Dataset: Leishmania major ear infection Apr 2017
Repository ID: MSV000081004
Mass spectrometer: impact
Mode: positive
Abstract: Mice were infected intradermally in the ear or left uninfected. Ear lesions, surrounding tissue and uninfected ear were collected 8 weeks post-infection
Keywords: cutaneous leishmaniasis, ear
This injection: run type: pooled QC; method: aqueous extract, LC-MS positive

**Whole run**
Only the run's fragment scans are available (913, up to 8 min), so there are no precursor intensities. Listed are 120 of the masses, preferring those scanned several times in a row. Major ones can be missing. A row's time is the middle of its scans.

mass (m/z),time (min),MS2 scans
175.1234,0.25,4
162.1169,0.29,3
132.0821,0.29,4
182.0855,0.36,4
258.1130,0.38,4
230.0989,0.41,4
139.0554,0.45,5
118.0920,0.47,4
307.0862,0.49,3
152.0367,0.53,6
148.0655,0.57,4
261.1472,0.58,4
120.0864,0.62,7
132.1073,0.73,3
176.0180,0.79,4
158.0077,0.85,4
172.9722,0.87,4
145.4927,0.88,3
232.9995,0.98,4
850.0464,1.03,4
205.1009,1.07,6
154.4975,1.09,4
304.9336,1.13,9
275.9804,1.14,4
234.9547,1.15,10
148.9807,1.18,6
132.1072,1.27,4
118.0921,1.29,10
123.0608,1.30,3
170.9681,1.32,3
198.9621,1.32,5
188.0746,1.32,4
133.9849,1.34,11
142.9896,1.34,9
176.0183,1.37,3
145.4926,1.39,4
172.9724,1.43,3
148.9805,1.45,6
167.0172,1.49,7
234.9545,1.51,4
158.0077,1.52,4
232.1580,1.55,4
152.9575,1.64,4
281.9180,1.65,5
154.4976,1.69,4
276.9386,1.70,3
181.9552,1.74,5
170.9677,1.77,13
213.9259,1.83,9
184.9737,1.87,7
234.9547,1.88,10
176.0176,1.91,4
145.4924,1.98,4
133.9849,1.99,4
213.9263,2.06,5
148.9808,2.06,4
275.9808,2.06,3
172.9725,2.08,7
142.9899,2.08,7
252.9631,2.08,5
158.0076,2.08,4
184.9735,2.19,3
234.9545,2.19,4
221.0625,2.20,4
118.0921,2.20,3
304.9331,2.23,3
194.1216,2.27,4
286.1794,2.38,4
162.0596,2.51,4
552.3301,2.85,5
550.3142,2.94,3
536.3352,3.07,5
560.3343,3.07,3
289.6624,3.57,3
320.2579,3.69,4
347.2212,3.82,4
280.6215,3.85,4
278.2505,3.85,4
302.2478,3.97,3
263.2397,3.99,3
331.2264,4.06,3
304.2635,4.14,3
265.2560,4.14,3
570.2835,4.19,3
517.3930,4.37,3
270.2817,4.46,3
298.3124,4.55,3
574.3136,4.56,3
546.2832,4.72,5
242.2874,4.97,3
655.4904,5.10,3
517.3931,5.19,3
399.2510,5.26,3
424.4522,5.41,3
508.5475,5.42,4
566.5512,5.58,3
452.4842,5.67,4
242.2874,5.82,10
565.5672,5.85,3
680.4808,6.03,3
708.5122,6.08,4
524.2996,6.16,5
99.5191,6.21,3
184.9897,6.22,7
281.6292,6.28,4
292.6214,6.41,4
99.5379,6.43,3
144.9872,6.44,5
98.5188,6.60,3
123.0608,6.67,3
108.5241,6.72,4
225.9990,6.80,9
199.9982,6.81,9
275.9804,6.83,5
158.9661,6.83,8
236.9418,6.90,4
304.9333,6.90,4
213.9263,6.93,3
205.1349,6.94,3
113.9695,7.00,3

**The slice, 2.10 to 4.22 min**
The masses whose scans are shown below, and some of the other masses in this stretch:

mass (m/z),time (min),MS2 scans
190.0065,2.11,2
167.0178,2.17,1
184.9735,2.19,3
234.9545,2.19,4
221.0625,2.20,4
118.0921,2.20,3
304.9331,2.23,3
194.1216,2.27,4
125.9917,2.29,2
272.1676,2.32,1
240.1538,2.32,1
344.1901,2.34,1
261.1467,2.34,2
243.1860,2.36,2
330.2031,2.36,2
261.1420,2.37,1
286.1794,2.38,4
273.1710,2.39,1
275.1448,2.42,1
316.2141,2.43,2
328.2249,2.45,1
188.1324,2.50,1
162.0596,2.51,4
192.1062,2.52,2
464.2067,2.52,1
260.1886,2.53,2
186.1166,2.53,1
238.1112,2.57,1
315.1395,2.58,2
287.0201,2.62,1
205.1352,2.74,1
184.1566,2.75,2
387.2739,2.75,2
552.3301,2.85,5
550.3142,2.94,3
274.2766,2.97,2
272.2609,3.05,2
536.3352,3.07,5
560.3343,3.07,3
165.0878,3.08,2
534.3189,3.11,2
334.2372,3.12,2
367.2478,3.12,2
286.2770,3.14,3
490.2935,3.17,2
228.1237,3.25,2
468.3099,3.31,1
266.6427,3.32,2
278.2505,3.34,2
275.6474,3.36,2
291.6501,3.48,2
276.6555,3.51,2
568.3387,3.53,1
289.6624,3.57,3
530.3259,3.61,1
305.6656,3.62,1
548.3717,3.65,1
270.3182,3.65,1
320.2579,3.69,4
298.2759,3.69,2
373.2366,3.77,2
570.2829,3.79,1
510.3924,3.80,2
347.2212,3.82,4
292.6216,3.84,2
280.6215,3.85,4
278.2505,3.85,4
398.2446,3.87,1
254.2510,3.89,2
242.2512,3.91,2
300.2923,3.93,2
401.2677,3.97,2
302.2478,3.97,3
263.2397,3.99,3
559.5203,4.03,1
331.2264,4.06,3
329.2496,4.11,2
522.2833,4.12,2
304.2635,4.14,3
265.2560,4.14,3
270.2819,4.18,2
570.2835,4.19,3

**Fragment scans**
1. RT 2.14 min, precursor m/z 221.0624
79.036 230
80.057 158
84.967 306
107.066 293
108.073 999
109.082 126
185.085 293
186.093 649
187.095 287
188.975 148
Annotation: Best ion formula, uncertain: C9H15Cl2N2+. A better scan would help confirm this. Much of the strong signal is not assigned to this ion.

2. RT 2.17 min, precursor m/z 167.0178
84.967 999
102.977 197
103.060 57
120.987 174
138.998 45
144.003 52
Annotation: Likely inorganic or metal-containing ion.

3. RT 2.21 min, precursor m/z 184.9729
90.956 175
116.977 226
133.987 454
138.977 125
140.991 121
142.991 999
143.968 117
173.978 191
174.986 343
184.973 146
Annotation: Likely inorganic or metal-containing ion. A better scan would help confirm this.

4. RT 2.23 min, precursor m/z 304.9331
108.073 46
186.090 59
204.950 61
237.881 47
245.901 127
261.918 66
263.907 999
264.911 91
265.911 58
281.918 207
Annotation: Likely inorganic or metal-containing ion.

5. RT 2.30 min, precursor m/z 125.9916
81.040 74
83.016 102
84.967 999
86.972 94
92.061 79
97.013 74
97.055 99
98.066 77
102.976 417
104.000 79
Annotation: Likely inorganic or metal-containing ion. A better scan would help confirm this.

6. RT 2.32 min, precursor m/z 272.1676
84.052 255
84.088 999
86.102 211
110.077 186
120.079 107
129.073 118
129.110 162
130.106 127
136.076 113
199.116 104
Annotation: No formula scored well. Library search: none.

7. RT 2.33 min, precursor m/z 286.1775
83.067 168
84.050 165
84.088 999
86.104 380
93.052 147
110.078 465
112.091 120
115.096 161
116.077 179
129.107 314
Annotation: Best ion formula, uncertain: C13H24N3O4+. This spectrum alone may not be enough to confirm it. Much of the strong signal is not assigned to this ion.

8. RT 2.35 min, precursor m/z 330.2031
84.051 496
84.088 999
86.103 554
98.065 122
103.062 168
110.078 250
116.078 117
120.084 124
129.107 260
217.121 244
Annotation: No formula scored well. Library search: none.

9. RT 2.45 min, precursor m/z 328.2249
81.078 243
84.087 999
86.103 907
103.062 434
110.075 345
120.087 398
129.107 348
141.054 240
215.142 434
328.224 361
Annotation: Best ion formula, uncertain: C16H30N3O4+. This spectrum alone may not be enough to confirm it. Much of the strong signal is not assigned to this ion.

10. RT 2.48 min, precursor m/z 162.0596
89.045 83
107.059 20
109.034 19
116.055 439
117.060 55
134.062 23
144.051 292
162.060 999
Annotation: Best ion formula, uncertain: C6H12NO2S+. A better scan would help confirm this.

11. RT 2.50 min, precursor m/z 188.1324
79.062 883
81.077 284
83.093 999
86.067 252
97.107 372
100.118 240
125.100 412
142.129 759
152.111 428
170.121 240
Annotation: Neutral losses: CH2O2 to 142.129. No formula scored well. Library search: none.

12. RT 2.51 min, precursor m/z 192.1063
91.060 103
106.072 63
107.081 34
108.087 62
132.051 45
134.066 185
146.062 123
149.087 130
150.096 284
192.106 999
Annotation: Neutral losses: C2H2O to 150.096. No formula scored well. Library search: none.

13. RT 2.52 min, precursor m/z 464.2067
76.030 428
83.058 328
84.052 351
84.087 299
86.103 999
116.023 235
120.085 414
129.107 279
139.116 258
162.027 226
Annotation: No formula scored well. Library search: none.

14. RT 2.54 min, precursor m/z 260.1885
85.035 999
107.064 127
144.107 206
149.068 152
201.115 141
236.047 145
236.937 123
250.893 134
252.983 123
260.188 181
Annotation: Neutral losses: C3H9N to 201.115. No formula scored well. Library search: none.

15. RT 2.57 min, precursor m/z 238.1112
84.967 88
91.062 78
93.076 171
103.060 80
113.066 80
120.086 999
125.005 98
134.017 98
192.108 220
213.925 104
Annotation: Neutral losses: CH2O2 to 192.108. Candidate ion formulas, none certain: C9H20NO4S+ 0.14. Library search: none.

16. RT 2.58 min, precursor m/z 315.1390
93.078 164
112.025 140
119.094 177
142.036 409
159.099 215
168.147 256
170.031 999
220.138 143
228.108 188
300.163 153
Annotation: No formula scored well. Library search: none.

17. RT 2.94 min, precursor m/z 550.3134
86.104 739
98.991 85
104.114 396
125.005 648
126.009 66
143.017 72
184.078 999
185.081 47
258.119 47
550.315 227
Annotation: A weak lead: PC 18:1;O2, C26H50NO10P, [M+H-H2O]+. Much of the strong signal is not assigned to this ion.

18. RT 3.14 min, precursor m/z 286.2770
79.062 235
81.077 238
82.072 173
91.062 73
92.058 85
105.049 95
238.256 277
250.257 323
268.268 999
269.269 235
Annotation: Neutral losses: H2O to 268.268, 2 H2O to 250.257. No formula scored well. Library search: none.

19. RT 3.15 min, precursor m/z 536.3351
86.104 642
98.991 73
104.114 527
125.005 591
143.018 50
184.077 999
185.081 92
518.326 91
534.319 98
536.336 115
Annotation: The ion is C26H51NO8P+. Another ion of the same compound would help confirm this. Much of the strong signal is not assigned to this ion.

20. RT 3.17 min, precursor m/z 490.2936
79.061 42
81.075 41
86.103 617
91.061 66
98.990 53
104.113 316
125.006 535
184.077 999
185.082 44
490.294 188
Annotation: Best ion formula, uncertain: C24H45NO7P+. Much of the strong signal is not assigned to this ion.

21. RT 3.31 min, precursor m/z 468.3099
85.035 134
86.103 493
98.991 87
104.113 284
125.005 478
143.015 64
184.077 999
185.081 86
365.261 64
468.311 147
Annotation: Best ion formula, uncertain: C22H47NO7P+. Much of the strong signal is not assigned to this ion.

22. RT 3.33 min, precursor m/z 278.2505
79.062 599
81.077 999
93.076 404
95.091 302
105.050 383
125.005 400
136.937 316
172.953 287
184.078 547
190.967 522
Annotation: Best ion formula, uncertain: C18H32NO+. A better scan would help confirm this. Much of the strong signal is not assigned to this ion.

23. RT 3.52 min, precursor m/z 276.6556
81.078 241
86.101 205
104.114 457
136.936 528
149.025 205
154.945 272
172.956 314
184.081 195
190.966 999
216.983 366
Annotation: Likely inorganic or metal-containing ion. A better scan would help confirm this.

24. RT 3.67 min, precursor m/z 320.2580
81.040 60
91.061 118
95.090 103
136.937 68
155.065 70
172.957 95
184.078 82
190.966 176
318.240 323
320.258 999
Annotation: Best ion formula, uncertain: C20H34NO2+. A better scan would help confirm this.

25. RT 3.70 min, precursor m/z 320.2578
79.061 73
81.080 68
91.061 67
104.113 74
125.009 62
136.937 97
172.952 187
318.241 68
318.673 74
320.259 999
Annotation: Best ion formula, uncertain: C20H34NO2+.

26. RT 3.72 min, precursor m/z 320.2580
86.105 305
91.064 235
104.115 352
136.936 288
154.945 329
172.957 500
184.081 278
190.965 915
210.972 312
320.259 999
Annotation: Best ion formula, uncertain: C20H34NO2+. Much of the strong signal is not assigned to this ion.

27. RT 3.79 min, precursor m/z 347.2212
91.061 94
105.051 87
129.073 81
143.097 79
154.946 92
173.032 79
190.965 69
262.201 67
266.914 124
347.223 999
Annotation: Best ion formula, uncertain: C21H31O4+. A better scan would help confirm this.

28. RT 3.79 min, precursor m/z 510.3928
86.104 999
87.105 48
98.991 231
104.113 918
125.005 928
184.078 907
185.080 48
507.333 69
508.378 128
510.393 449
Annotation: The ion is C26H57NO6P+. Much of the strong signal is not assigned to this ion.

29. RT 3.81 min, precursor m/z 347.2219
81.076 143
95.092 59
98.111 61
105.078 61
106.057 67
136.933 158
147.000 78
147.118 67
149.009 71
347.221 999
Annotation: Best ion formula, uncertain: C21H31O4+.

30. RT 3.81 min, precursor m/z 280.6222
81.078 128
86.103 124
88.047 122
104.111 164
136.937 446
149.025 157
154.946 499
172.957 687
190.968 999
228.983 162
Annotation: Likely inorganic or metal-containing ion.

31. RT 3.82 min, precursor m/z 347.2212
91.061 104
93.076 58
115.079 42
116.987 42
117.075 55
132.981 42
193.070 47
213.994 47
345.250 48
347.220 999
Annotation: Best ion formula, uncertain: C21H31O4+. A better scan would help confirm this.

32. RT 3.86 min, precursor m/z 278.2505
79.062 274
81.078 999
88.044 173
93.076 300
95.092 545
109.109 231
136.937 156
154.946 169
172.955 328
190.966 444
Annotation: Best ion formula, uncertain: C18H32NO+. A better scan would help confirm this. Much of the strong signal is not assigned to this ion.

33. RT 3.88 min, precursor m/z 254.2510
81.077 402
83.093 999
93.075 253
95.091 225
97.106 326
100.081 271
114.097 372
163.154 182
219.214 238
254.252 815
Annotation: Neutral losses: H2O + NH3 to 219.214. No formula scored well. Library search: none.

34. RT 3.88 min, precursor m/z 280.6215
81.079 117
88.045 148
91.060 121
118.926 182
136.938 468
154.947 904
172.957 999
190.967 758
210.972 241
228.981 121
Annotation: Likely inorganic or metal-containing ion.

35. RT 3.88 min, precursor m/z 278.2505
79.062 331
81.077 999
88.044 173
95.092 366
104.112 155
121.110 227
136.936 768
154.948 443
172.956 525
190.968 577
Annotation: Best ion formula, uncertain: C18H32NO+. A better scan would help confirm this. Much of the strong signal is not assigned to this ion.

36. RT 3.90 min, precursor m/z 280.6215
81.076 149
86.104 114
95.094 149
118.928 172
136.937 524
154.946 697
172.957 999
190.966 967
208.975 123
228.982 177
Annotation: Likely inorganic or metal-containing ion.

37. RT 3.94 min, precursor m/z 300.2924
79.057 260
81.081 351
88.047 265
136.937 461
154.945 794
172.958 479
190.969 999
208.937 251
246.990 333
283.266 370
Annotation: Best ion formula, uncertain: C18H38NO2+. This spectrum alone may not be enough to confirm it. Much of the strong signal is not assigned to this ion.

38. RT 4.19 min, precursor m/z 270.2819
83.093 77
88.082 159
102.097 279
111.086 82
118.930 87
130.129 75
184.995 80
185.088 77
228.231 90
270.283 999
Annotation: No formula scored well. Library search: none.

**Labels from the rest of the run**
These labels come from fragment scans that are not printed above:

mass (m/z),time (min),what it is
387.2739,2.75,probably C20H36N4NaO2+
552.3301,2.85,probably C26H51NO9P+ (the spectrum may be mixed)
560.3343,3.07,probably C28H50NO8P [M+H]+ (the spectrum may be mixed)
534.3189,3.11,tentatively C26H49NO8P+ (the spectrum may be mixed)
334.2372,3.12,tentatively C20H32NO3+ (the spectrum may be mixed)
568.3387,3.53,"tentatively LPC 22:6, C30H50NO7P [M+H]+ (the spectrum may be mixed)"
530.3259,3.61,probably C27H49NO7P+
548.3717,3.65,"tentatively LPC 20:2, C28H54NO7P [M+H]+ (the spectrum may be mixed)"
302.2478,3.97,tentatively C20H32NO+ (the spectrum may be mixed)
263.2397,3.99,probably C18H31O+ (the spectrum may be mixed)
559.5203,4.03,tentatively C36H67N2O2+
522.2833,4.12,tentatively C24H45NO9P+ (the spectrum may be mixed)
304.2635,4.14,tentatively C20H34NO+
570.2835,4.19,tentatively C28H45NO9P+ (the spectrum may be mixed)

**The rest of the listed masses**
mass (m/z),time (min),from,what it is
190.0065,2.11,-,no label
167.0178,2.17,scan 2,probably an inorganic or metal-containing ion
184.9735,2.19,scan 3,probably an inorganic or metal-containing ion
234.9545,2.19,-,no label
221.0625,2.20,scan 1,tentatively C9H15Cl2N2+ (the spectrum may be mixed)
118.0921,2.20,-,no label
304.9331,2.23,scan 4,probably an inorganic or metal-containing ion
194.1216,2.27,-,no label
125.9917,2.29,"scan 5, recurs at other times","probably an inorganic or metal-containing ion (perhaps background, or a peak's tail)"
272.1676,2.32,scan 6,no label
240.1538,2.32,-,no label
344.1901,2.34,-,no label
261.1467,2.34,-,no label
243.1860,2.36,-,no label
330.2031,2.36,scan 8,no label
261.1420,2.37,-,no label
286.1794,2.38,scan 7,tentatively C13H24N3O4+ (the spectrum may be mixed)
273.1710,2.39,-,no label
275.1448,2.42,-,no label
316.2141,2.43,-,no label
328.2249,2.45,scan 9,tentatively C16H30N3O4+ (the spectrum may be mixed)
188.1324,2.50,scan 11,no label
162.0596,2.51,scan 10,tentatively C6H12NO2S+
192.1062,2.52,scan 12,no label
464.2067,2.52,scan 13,no label
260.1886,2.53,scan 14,no label
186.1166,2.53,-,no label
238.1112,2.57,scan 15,no label
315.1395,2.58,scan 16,no label
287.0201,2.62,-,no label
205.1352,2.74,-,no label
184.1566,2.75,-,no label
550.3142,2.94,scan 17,"tentatively PC 18:1;O2, C26H50NO10P [M+H-H2O]+ (the spectrum may be mixed)"
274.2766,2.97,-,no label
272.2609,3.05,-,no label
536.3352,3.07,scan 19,probably C26H51NO8P+ (the spectrum may be mixed)
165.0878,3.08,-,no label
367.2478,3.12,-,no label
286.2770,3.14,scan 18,no label
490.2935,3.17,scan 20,tentatively C24H45NO7P+ (the spectrum may be mixed)
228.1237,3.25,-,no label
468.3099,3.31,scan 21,tentatively C22H47NO7P+ (the spectrum may be mixed)
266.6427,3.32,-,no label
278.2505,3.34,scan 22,tentatively C18H32NO+ (the spectrum may be mixed)
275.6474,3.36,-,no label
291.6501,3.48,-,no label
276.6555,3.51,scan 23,probably an inorganic or metal-containing ion
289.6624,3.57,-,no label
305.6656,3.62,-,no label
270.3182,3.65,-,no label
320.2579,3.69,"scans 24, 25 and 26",tentatively C20H34NO2+
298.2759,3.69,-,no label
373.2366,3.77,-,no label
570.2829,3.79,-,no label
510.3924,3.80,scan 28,probably C26H57NO6P+ (the spectrum may be mixed)
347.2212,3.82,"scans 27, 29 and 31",tentatively C21H31O4+
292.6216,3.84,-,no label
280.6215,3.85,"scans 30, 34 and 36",probably an inorganic or metal-containing ion
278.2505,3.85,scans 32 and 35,tentatively C18H32NO+ (the spectrum may be mixed)
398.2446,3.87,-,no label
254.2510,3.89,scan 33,no label
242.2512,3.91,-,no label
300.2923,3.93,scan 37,tentatively C18H38NO2+ (the spectrum may be mixed)
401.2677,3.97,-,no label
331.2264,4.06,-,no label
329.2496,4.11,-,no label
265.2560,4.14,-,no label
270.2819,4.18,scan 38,no label